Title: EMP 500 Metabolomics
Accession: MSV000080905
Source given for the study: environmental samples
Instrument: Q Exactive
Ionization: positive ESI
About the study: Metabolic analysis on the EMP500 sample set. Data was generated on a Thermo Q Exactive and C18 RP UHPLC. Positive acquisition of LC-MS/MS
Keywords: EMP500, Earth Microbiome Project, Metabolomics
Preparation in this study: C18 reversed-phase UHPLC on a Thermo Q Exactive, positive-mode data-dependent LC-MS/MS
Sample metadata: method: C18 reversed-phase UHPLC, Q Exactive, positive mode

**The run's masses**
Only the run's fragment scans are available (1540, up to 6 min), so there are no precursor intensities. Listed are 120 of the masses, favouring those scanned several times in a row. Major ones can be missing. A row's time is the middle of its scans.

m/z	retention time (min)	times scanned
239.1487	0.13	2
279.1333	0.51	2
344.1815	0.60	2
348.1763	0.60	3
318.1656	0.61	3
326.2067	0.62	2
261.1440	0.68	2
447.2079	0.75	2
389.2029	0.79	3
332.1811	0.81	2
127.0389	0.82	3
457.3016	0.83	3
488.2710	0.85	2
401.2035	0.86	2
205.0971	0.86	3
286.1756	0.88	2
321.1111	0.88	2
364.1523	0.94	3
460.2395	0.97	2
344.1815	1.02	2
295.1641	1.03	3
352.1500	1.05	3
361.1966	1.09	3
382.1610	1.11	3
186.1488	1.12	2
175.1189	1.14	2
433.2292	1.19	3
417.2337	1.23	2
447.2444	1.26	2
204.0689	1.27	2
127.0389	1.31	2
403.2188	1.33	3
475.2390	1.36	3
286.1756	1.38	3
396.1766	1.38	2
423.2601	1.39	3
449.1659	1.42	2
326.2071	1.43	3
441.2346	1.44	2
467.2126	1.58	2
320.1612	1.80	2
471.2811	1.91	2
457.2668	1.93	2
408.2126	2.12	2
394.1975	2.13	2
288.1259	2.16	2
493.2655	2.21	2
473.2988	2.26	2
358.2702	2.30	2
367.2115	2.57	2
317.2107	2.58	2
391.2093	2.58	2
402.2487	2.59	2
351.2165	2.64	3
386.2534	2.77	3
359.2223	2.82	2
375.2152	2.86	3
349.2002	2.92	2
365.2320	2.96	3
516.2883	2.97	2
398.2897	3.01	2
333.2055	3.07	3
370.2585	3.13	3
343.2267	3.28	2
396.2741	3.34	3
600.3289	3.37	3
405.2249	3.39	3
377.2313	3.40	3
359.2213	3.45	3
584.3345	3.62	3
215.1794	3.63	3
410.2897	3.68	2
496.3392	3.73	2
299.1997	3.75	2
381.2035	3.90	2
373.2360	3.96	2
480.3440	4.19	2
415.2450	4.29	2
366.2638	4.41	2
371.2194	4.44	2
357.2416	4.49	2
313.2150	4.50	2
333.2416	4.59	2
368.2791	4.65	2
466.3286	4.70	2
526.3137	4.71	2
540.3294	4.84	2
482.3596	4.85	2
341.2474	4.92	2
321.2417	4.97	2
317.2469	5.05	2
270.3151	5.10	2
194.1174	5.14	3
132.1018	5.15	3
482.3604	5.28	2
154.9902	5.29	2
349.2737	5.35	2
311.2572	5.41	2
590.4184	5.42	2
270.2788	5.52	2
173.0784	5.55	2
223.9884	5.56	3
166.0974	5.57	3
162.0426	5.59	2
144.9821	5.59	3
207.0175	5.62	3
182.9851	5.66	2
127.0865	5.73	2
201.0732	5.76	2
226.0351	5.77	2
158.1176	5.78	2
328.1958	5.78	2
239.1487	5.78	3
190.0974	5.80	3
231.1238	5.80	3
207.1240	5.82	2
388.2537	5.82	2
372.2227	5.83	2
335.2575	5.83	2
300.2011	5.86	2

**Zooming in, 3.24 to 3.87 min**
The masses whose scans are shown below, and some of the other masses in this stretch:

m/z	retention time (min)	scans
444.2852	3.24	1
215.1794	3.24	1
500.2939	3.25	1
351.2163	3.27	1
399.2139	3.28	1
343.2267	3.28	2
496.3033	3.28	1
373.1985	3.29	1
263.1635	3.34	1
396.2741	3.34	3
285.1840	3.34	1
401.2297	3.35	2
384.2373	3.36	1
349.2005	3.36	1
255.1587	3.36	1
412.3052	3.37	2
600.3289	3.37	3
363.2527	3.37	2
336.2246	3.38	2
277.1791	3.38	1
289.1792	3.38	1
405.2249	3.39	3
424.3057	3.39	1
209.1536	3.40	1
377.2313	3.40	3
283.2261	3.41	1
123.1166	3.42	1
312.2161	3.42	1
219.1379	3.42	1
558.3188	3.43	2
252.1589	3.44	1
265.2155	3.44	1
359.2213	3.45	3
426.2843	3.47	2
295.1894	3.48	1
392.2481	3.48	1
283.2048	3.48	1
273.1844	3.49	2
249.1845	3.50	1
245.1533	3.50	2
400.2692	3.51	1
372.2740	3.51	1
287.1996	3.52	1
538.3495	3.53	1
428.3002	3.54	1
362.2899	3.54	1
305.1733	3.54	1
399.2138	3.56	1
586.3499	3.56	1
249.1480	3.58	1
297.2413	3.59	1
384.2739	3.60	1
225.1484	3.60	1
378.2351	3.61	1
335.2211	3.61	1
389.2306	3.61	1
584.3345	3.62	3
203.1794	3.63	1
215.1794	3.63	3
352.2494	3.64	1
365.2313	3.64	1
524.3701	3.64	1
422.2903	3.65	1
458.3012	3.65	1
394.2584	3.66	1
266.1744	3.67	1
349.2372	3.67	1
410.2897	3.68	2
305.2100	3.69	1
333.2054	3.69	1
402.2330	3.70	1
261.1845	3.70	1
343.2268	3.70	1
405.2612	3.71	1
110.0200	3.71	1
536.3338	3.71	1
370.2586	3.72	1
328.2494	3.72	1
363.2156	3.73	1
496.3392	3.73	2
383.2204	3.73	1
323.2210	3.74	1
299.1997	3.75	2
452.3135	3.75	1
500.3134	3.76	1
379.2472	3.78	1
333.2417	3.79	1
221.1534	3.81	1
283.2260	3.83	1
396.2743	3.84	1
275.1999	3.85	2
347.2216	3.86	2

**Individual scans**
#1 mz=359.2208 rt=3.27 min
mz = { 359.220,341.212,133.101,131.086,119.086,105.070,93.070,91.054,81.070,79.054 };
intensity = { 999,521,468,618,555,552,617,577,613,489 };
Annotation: Ion formula C22H31O4+; adduct and structure open.
Peaks:
  359.220 precursor
  341.212 C22H29O3+ (H2O lost)
  133.101 C10H13+
  131.086 C10H11+
  119.086 C9H11+
  105.070 C8H9+
  93.070 C7H9+
  91.054 C7H7+
  81.070 C6H9+
  79.054 C6H7+

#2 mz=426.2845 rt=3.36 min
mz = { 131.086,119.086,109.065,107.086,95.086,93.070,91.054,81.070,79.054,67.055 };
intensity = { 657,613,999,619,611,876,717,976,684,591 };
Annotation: Ion formula C23H40NO6+; adduct and structure open.
Peaks:
  131.086 C10H11+
  119.086 C9H11+
  109.065 C7H9O+
  107.086 C8H11+
  95.086 C7H11+
  93.070 C7H9+
  91.054 C7H7+
  81.070 C6H9+
  79.054 C6H7+
  67.055 C5H7+

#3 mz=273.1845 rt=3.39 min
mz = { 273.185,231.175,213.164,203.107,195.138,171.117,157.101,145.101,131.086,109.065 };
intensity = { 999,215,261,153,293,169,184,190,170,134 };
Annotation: Ion formula C18H25O2+; adduct and structure open.
Peaks:
  273.185 precursor
  231.175 C16H23O+ (C2H2O lost)
  213.164 C16H21+ (C2H4O2 lost)
  203.107 C13H15O2+ (C5H10 lost)
  195.138 C12H19O2+ (C6H6 lost)
  171.117 C13H15+ (C5H10O2 lost)
  157.101 C12H13+ (C6H12O2 lost)
  145.101 C11H13+ (C7H12O2 lost)
  131.086 C10H11+ (C8H14O2 lost)
  109.065 C7H9O+ (C11H16O lost)

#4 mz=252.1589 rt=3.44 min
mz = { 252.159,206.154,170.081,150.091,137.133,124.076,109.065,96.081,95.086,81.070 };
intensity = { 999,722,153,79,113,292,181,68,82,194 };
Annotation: Tentative composition C14H22NO3+.
Peaks:
  252.159 precursor
  206.154 C13H20NO+ (CH2O2 lost)
  170.081 C8H12NO3+ (C6H10 lost)
  150.091 C9H12NO+ (C5H10O2 lost)
  137.133 C10H17+ (C4H5NO3 lost)
  124.076 C7H10NO+ (C7H12O2 lost)
  109.065 C7H9O+ (C7H13NO2 lost)
  96.081 C6H10N+ (C8H12O3 lost)
  95.086 C7H11+ (C7H11NO3 lost)
  81.070 C6H9+ (C8H13NO3 lost)
Candidates for C14H21NO3 [M+H]+, with the chance of each:
  0.10 14-hydroxy-14-azadispiro[5.1.58.26]pentadecane-7,15-dione, O=C1N(O)C2(CCCCC2)C(=O)C12CCCCC2
  0.90 other

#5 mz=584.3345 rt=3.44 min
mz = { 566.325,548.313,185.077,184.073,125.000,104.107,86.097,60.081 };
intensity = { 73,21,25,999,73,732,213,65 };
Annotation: Tentatively the lipid LPC 22:6;O (C30H50NO8P, [M+H]+).
Peaks:
  566.325 C30H49NO7P+ (H2O lost)
  184.073 C5H15NO4P+
  125.000 C2H6O4P+
  104.107 C5H14NO+
  86.097 C5H12N+
  60.081 C3H10N+

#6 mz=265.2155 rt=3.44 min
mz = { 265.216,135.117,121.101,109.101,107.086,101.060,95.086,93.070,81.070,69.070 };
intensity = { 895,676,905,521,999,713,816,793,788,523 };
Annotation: Ion formula C17H29O2+; adduct and structure open. Class: Fatty Acyls.
Peaks:
  265.216 precursor
  135.117 C10H15+ (C7H14O2 lost)
  121.101 C9H13+ (C8H16O2 lost)
  109.101 C8H13+ (C9H16O2 lost)
  107.086 C8H11+ (C9H18O2 lost)
  101.060 C5H9O2+ (C12H20 lost)
  95.086 C7H11+ (C10H18O2 lost)
  93.070 C7H9+ (C10H20O2 lost)
  81.070 C6H9+ (C11H20O2 lost)
  69.070 C5H9+ (C12H20O2 lost)

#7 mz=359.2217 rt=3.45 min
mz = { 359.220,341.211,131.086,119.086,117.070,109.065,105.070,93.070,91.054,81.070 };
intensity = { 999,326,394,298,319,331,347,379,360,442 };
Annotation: Ion formula C22H31O4+; adduct and structure open.
Peaks:
  359.220 precursor
  341.211 C22H29O3+ (H2O lost)
  131.086 C10H11+
  119.086 C9H11+
  117.070 C9H9+
  109.065 C7H9O+
  105.070 C8H9+
  93.070 C7H9+
  91.054 C7H7+
  81.070 C6H9+

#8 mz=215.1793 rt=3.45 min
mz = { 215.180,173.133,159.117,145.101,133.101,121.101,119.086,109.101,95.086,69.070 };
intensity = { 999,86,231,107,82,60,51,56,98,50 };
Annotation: Ion formula C16H23+; adduct and structure open.
Peaks:
  215.180 precursor
  173.133 C13H17+ (C3H6 lost)
  159.117 C12H15+ (C4H8 lost)
  145.101 C11H13+ (C5H10 lost)
  133.101 C10H13+ (C6H10 lost)
  121.101 C9H13+ (C7H10 lost)
  119.086 C9H11+ (C7H12 lost)
  109.101 C8H13+ (C8H10 lost)
  95.086 C7H11+ (C9H12 lost)
  69.070 C5H9+ (C11H14 lost)

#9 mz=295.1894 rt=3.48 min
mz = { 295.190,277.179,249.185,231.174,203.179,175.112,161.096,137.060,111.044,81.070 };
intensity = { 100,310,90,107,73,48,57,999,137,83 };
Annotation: Likely formula C17H26O4 ([M+H]+, ion C17H27O4+).
Peaks:
  295.190 precursor
  277.179 C17H25O3+ (H2O lost)
  249.185 C16H25O2+ (CH2O2 lost)
  231.174 C16H23O+ (CH2O2 + H2O lost)
  203.179 C15H23+ (C2H4O4 lost)
  175.112 C12H15O+ (C5H12O3 lost)
  161.096 C11H13O+ (C6H14O3 lost)
  137.060 C8H9O2+ (C9H18O2 lost)
  111.044 C6H7O2+ (C11H20O2 lost)
  81.070 C6H9+

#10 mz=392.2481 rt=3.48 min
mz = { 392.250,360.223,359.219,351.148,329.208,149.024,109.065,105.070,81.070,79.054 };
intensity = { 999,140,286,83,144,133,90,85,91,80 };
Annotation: Fragments with one fitting formula: 109.065 C7H9O+, 105.070 C8H9+, 81.070 C6H9+, 79.054 C6H7+.

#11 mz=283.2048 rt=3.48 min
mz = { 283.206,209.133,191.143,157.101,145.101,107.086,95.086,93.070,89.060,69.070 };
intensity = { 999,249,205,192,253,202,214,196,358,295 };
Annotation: Tentative composition C20H27O+.
Peaks:
  283.206 precursor
  209.133 C16H17+ (C4H10O lost)
  191.143 C13H19O+ (C7H8 lost)
  157.101 C12H13+ (C8H14O lost)
  145.101 C11H13+ (C9H14O lost)
  107.086 C8H11+ (C12H16O lost)
  95.086 C7H11+ (C13H16O lost)
  93.070 C7H9+ (C13H18O lost)
  69.070 C5H9+

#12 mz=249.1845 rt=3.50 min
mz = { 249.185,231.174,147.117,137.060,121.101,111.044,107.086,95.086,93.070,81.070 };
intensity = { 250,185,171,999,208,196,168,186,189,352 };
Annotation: Ion formula C16H25O2+; adduct and structure open.
Peaks:
  249.185 precursor
  231.174 C16H23O+ (H2O lost)
  147.117 C11H15+ (C5H10O2 lost)
  137.060 C8H9O2+ (C8H16 lost)
  121.101 C9H13+ (C7H12O2 lost)
  111.044 C6H7O2+ (C10H18 lost)
  107.086 C8H11+ (C8H14O2 lost)
  95.086 C7H11+ (C9H14O2 lost)
  93.070 C7H9+ (C9H16O2 lost)
  81.070 C6H9+ (C10H16O2 lost)

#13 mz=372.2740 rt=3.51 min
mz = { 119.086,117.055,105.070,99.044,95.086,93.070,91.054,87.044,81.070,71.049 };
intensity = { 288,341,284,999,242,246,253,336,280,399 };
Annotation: Likely formula C20H34O5 ([M+NH4]+, ion C20H38NO5+).
Peaks:
  119.086 C9H11+
  117.055 C5H9O3+
  105.070 C8H9+
  99.044 C5H7O2+
  95.086 C7H11+
  93.070 C7H9+
  91.054 C7H7+
  87.044 C4H7O2+
  81.070 C6H9+
  71.049 C4H7O+

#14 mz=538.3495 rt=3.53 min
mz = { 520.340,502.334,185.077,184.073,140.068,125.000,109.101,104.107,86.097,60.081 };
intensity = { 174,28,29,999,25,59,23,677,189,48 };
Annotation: Lipid LPC 18:1;O (C26H52NO8P, [M+H]+); chains and positions are not fixed.
Peaks:
  520.340 C26H51NO7P+ (H2O lost)
  184.073 C5H15NO4P+
  125.000 C2H6O4P+
  104.107 C5H14NO+
  86.097 C5H12N+
  60.081 C3H10N+

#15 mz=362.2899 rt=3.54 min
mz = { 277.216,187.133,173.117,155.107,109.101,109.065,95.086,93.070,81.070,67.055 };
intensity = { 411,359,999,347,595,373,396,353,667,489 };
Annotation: Tentatively the lipid FA 18:1;O3 methyl ester (C19H36O5, [M+NH4]+).
Peaks:
  277.216 C18H29O2+
  187.133 C10H19O3+ (C9H21NO2 lost)
  173.117 C9H17O3+ (C10H23NO2 lost)
  155.107 C9H15O2+
  109.101 C8H13+
  109.065 C7H9O+
  95.086 C7H11+
  93.070 C7H9+
  81.070 C6H9+
  67.055 C5H7+

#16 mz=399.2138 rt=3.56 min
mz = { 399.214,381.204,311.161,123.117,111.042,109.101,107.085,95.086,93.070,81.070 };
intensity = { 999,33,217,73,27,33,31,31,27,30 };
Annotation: Likely formula C22H32O5 ([M+Na]+, ion C22H32NaO5+).
Peaks:
  399.214 precursor
  381.204 C22H30NaO4+ (H2O lost)
  311.161 C18H24NaO3+ (C4H8O2 lost)
  123.117 C9H15+
  111.042 C4H8NaO2+
  109.101 C8H13+
  107.085 C8H11+
  95.086 C7H11+
  93.070 C7H9+
  81.070 C6H9+

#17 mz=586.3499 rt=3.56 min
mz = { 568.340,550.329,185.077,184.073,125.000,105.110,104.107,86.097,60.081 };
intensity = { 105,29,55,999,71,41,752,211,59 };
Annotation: Lipid PC 22:4 (C30H52NO8P, [M+H]+); chains and positions are not fixed.
Peaks:
  568.340 C30H51NO7P+ (H2O lost)
  184.073 C5H15NO4P+
  125.000 C2H6O4P+
  104.107 C5H14NO+
  86.097 C5H12N+
  60.081 C3H10N+

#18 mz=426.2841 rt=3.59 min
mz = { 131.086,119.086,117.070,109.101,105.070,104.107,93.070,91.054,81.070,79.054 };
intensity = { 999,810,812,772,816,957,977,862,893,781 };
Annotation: Ion formula C23H40NO6+; adduct and structure open.
Peaks:
  131.086 C10H11+
  119.086 C9H11+
  117.070 C9H9+
  109.101 C8H13+
  105.070 C8H9+
  93.070 C7H9+
  91.054 C7H7+
  81.070 C6H9+
  79.054 C6H7+

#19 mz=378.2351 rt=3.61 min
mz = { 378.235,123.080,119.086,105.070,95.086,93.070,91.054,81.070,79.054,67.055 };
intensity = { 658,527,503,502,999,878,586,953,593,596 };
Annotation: Tentative composition C22H33O5+. What was isolated is the M+1 isotope of that ion.

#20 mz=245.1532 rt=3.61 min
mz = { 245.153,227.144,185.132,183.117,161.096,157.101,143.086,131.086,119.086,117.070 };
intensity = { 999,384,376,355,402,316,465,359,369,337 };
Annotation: Precursor loses H2O to 227.144, C2H4O2 to 185.132. Fragments with one fitting formula: 157.101 C12H13+, 143.086 C11H11+, 131.086 C10H11+, 119.086 C9H11+, 117.070 C9H9+.

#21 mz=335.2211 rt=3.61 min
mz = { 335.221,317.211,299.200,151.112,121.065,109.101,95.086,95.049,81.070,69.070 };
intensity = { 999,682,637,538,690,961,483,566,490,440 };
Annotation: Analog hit: FA 18:2;O3 | [M+H-2H2O]+ | delta +42.0106 | +C2H2O. That gives C20H31O4+. The scaffold is a hypothesis.
Peaks:
  335.221 precursor
  317.211 C20H29O3+ (H2O lost)
  299.200 C20H27O2+ (2 H2O lost)
  151.112 C10H15O+ (C10H16O3 lost)
  121.065 C8H9O+
  109.101 C8H13+
  95.086 C7H11+
  95.049 C6H7O+
  81.070 C6H9+
  69.070 C5H9+

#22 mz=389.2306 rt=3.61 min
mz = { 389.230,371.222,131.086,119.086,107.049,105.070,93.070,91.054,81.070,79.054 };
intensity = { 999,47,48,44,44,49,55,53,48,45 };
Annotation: Likely formula C21H34O5 ([M+Na]+, ion C21H34NaO5+). Another ion of the same compound would help confirm this.
Peaks:
  389.230 precursor
  131.086 C10H11+
  119.086 C9H11+
  107.049 C7H7O+
  105.070 C8H9+
  93.070 C7H9+
  91.054 C7H7+
  81.070 C6H9+
  79.054 C6H7+

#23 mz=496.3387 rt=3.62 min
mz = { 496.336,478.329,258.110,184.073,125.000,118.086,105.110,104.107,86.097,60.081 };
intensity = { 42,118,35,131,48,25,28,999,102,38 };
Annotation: [M+H]+ of C24H50NO7P. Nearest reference: LPC 16:0; the fit is partial.
Peaks:
  496.336 precursor
  478.329 C24H49NO6P+ (H2O lost)
  258.110 C8H21NO6P+
  184.073 C5H15NO4P+
  125.000 C2H6O4P+
  104.107 C5H14NO+
  86.097 C5H12N+
  60.081 C3H10N+

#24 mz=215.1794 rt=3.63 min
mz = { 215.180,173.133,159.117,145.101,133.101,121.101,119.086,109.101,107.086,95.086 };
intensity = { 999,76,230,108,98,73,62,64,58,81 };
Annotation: Ion formula C16H23+; adduct and structure open.
Peaks:
  215.180 precursor
  173.133 C13H17+ (C3H6 lost)
  159.117 C12H15+ (C4H8 lost)
  145.101 C11H13+ (C5H10 lost)
  133.101 C10H13+ (C6H10 lost)
  121.101 C9H13+ (C7H10 lost)
  119.086 C9H11+ (C7H12 lost)
  109.101 C8H13+ (C8H10 lost)
  107.086 C8H11+ (C8H12 lost)
  95.086 C7H11+ (C9H12 lost)

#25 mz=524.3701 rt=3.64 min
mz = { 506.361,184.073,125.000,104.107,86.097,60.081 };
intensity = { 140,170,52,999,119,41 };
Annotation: Ion formula C26H55NO7P+; adduct and structure open. Class: Glycerophospholipids.
Peaks:
  506.361 C26H53NO6P+ (H2O lost)
  184.073 C5H15NO4P+
  125.000 C2H6O4P+
  104.107 C5H14NO+
  86.097 C5H12N+
  60.081 C3H10N+

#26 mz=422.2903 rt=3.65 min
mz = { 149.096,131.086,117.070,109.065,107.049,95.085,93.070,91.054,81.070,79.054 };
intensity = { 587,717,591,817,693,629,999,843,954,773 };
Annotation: Likely formula C24H36O5 ([M+NH4]+, ion C24H40NO5+).
Peaks:
  149.096 C10H13O+
  131.086 C10H11+
  117.070 C9H9+
  109.065 C7H9O+
  107.049 C7H7O+
  95.085 C7H11+
  93.070 C7H9+
  91.054 C7H7+
  81.070 C6H9+
  79.054 C6H7+

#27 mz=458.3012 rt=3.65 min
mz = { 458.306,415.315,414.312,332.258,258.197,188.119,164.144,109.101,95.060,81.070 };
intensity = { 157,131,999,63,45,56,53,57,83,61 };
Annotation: Precursor loses CO2 to 414.312. Formula candidates: C26H40N3O4+, score 0.60. Top candidate: [M+H]+ of C26H39N3O4. Assuming C26H40N3O4+: assigned product ions: 414.312 C25H40N3O2+, 332.258 C21H34NO2+, 258.197 C16H24N3+, 188.119 C11H14N3+, 164.144 C11H18N+, 109.101 C8H13+, 95.060 C5H7N2+, 81.070 C6H9+.

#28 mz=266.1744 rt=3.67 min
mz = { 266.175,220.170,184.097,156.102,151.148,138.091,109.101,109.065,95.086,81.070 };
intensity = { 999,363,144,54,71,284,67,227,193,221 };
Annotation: Ion formula C15H24NO3+; adduct and structure open.
Peaks:
  266.175 precursor
  220.170 C14H22NO+ (CH2O2 lost)
  184.097 C9H14NO3+ (C6H10 lost)
  156.102 C8H14NO2+ (C7H10O lost)
  151.148 C11H19+ (C4H5NO3 lost)
  138.091 C8H12NO+ (C7H12O2 lost)
  109.101 C8H13+ (C7H11NO3 lost)
  109.065 C7H9O+ (C8H15NO2 lost)
  95.086 C7H11+ (C8H13NO3 lost)
  81.070 C6H9+ (C9H15NO3 lost)

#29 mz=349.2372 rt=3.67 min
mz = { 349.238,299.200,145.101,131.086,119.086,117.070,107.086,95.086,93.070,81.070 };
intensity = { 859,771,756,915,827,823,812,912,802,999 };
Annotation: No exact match. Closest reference: 3-HYDROXY-4-(SUCCIN-2-YL)-CARYOLANE delta-LACTONE, CC12CCC3C(CC3(C)C)C3(C1)OC(=O)CC(C(=O)O)C3CC2 ([M+H]+ 321.2060), shifted by +28.0313 (+C2H4). So [M+H]+ of C21H32O4. Treat the relationship as a lead only.
Peaks:
  349.238 precursor
  145.101 C11H13+
  131.086 C10H11+
  119.086 C9H11+
  117.070 C9H9+
  107.086 C8H11+
  95.086 C7H11+
  93.070 C7H9+
  81.070 C6H9+

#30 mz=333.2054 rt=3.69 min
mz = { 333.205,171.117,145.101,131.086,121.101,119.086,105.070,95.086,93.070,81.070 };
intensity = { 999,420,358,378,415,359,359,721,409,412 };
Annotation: Ion formula C20H29O4+; adduct and structure open.
Peaks:
  333.205 precursor
  171.117 C13H15+ (C7H14O4 lost)
  145.101 C11H13+ (C9H16O4 lost)
  131.086 C10H11+
  121.101 C9H13+
  119.086 C9H11+
  105.070 C8H9+
  95.086 C7H11+
  93.070 C7H9+
  81.070 C6H9+

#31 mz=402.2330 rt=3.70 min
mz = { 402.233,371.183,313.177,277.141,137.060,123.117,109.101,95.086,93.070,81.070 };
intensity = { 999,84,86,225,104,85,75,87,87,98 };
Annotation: Fragments with one fitting formula: 123.117 C9H15+, 109.101 C8H13+, 95.086 C7H11+, 93.070 C7H9+, 81.070 C6H9+.

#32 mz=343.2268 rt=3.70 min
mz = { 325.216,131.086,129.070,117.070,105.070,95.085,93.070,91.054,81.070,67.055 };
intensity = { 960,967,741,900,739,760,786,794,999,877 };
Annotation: Ion formula C22H31O3+; adduct and structure open.
Peaks:
  325.216 C22H29O2+ (H2O lost)
  131.086 C10H11+
  129.070 C10H9+
  117.070 C9H9+
  105.070 C8H9+
  95.085 C7H11+
  93.070 C7H9+
  91.054 C7H7+
  81.070 C6H9+
  67.055 C5H7+

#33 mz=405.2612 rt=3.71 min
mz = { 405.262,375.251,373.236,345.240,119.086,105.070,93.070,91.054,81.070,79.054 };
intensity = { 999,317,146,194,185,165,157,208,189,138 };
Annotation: Tentative composition C24H37O5+.
Peaks:
  405.262 precursor
  375.251 C23H35O4+ (CH2O lost)
  373.236 C23H33O4+ (CH4O lost)
  119.086 C9H11+
  105.070 C8H9+
  93.070 C7H9+
  91.054 C7H7+
  81.070 C6H9+
  79.054 C6H7+
Candidates for C24H36O5 [M+H]+, with the chance of each:
  0.10 lovastatin, CCC(C)C(=O)OC1CC(C)C=C2C=CC(C)C(CCC3CC(O)CC(=O)O3)C21
  0.90 other

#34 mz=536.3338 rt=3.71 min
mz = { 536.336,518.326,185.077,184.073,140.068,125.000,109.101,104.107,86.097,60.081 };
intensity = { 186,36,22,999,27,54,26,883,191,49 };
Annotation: Tentatively the lipid LPC 18:2;O (C26H50NO8P, [M+H]+).
Peaks:
  536.336 precursor
  184.073 C5H15NO4P+
  125.000 C2H6O4P+
  104.107 C5H14NO+
  86.097 C5H12N+
  60.081 C3H10N+

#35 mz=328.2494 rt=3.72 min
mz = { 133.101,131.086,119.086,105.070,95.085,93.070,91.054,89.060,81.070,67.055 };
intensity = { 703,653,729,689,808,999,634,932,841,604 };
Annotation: Likely formula C18H30O4 ([M+NH4]+, ion C18H34NO4+).
Peaks:
  133.101 C10H13+
  131.086 C10H11+
  119.086 C9H11+
  105.070 C8H9+
  95.085 C7H11+
  93.070 C7H9+
  91.054 C7H7+
  81.070 C6H9+
  67.055 C5H7+

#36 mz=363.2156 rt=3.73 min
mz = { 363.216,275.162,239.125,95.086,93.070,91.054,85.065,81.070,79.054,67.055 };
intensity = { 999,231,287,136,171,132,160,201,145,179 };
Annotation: Ion formula C21H31O5+; adduct and structure open.
Peaks:
  363.216 precursor
  95.086 C7H11+
  93.070 C7H9+
  91.054 C7H7+
  85.065 C5H9O+
  81.070 C6H9+
  79.054 C6H7+
  67.055 C5H7+

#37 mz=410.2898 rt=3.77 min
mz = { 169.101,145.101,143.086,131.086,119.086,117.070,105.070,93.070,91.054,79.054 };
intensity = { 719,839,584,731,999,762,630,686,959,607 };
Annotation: Ion formula C23H40NO5+; adduct and structure open.
Peaks:
  169.101 C13H13+
  145.101 C11H13+
  143.086 C11H11+
  131.086 C10H11+
  119.086 C9H11+
  117.070 C9H9+
  105.070 C8H9+
  93.070 C7H9+
  91.054 C7H7+
  79.054 C6H7+

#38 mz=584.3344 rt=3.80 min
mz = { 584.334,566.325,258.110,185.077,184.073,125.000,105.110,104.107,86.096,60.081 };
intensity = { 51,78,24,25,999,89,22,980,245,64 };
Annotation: Tentatively the lipid LPC 22:6;O (C30H50NO8P, [M+H]+).
Peaks:
  584.334 precursor
  566.325 C30H49NO7P+ (H2O lost)
  184.073 C5H15NO4P+
  125.000 C2H6O4P+
  104.107 C5H14NO+
  86.096 C5H12N+
  60.081 C3H10N+

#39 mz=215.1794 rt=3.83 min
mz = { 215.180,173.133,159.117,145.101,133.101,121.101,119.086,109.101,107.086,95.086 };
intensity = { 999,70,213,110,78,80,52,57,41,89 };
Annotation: Ion formula C16H23+; adduct and structure open.
Peaks:
  215.180 precursor
  173.133 C13H17+ (C3H6 lost)
  159.117 C12H15+ (C4H8 lost)
  145.101 C11H13+ (C5H10 lost)
  133.101 C10H13+ (C6H10 lost)
  121.101 C9H13+ (C7H10 lost)
  119.086 C9H11+ (C7H12 lost)
  109.101 C8H13+ (C8H10 lost)
  107.086 C8H11+ (C8H12 lost)
  95.086 C7H11+ (C9H12 lost)

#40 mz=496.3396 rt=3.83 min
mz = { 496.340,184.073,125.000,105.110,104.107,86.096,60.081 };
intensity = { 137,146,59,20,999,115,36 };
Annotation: [M]+ of C24H51NO7P. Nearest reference: LPC 16:0; the fit is partial.
Peaks:
  496.340 precursor
  184.073 C5H15NO4P+
  125.000 C2H6O4P+
  104.107 C5H14NO+
  86.096 C5H12N+
  60.081 C3H10N+

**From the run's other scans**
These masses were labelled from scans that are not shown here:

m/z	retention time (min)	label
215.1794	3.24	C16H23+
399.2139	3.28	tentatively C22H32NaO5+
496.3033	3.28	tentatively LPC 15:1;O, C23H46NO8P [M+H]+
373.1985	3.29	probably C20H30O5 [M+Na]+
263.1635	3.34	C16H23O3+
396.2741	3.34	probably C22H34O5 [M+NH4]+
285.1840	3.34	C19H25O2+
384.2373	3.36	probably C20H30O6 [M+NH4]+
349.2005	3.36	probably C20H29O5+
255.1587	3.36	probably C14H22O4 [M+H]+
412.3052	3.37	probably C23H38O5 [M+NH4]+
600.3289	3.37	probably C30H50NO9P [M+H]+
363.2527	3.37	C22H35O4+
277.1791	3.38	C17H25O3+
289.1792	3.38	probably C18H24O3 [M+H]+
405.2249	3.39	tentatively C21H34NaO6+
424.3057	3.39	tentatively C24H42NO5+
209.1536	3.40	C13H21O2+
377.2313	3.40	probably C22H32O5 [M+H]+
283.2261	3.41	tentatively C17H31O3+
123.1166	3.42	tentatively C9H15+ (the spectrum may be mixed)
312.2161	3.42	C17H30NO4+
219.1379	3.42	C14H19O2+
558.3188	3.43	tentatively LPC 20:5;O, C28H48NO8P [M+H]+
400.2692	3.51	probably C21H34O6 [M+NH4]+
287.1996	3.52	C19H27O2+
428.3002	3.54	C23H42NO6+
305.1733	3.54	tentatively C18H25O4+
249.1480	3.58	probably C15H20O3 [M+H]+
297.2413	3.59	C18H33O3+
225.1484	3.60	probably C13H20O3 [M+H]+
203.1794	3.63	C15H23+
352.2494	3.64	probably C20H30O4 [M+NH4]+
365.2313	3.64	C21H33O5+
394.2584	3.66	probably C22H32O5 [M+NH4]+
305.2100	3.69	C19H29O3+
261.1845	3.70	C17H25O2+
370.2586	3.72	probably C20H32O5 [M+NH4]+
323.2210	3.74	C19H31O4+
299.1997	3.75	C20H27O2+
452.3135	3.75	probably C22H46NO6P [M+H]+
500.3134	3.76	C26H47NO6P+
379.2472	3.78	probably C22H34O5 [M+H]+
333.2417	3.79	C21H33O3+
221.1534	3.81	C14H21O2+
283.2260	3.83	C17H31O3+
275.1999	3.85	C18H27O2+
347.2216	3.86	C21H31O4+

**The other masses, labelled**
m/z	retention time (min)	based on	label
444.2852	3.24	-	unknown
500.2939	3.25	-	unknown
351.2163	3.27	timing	probably [M+H]+ of the molecule that gives 373.1985 (C20H30O5)
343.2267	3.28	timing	probably [M+H-2H2O]+ of the molecule that gives 396.2741 (C22H34O5)
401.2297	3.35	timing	probably [M+Na]+ of the molecule that gives 396.2741 (C22H34O5)
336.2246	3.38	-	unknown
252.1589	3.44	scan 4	tentatively C14H22NO3+
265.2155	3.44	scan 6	C17H29O2+
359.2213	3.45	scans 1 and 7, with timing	probably [M+H-H2O]+ of the molecule that gives 377.2313 (C22H32O5)
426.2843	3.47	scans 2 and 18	C23H40NO6+
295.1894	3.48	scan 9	probably C17H26O4 [M+H]+
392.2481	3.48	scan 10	unknown
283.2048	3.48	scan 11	tentatively C20H27O+
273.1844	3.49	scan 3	C18H25O2+
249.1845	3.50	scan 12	C16H25O2+
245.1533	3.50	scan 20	unknown
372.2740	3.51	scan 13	probably C20H34O5 [M+NH4]+
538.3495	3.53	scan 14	LPC 18:1;O, C26H52NO8P [M+H]+
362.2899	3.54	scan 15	tentatively FA 18:1;O3 methyl ester, C19H36O5 [M+NH4]+
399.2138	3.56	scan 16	probably C22H32O5 [M+Na]+
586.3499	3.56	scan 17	PC 22:4, C30H52NO8P [M+H]+
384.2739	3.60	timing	probably [M+NH4]+ of the molecule that gives 389.2306 (C21H34O5)
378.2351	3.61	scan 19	perhaps an isotope peak of C22H33O5+
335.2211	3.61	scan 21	C20H31O4+
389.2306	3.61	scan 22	probably C21H34O5 [M+Na]+
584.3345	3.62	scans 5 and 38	tentatively LPC 22:6;O, C30H50NO8P [M+H]+
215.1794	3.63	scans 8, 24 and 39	C16H23+
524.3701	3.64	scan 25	C26H55NO7P+
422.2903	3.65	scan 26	probably C24H36O5 [M+NH4]+
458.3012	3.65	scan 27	unknown
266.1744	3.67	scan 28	C15H24NO3+
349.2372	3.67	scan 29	probably C21H32O4 [M+H]+
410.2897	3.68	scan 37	C23H40NO5+
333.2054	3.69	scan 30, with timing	C20H29O4+, though it may just be [M+Na]+ of the molecule that gives 328.2494 (C18H30O4)
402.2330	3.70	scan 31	unknown
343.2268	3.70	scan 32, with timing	probably [M+H-2H2O]+ of the molecule that gives 379.2472 (C22H34O5)
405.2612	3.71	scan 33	tentatively C24H37O5+
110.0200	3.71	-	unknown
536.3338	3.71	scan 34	tentatively LPC 18:2;O, C26H50NO8P [M+H]+
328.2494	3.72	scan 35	probably C18H30O4 [M+NH4]+
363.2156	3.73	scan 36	C21H31O5+
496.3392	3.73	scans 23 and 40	tentatively LPC 16:0 or an isomer, C24H50NO7P [M+H]+
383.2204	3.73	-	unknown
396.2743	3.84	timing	probably [M+NH4]+ of the molecule that gives 379.2472 (C22H34O5)

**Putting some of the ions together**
- At 3.29 min, 2 masses probably come from one molecule, C20H30O5: 373.1985 [M+Na]+ and 351.2163 [M+H]+.
- At 3.34 min, 3 masses probably come from one molecule, C22H34O5: 396.2741 [M+NH4]+, 401.2297 [M+Na]+ and 343.2267 [M+H-2H2O]+.
- At 3.40 min, 2 masses probably come from one molecule, C22H32O5: 377.2313 [M+H]+ and 359.2213 [M+H-H2O]+.
- At 3.61 min, 2 masses probably come from one molecule, C21H34O5: 389.2306 [M+Na]+ and 384.2739 [M+NH4]+.
- At 3.78 min, 3 masses probably come from one molecule, C22H34O5: 379.2472 [M+H]+, 396.2743 [M+NH4]+ and 343.2268 [M+H-2H2O]+.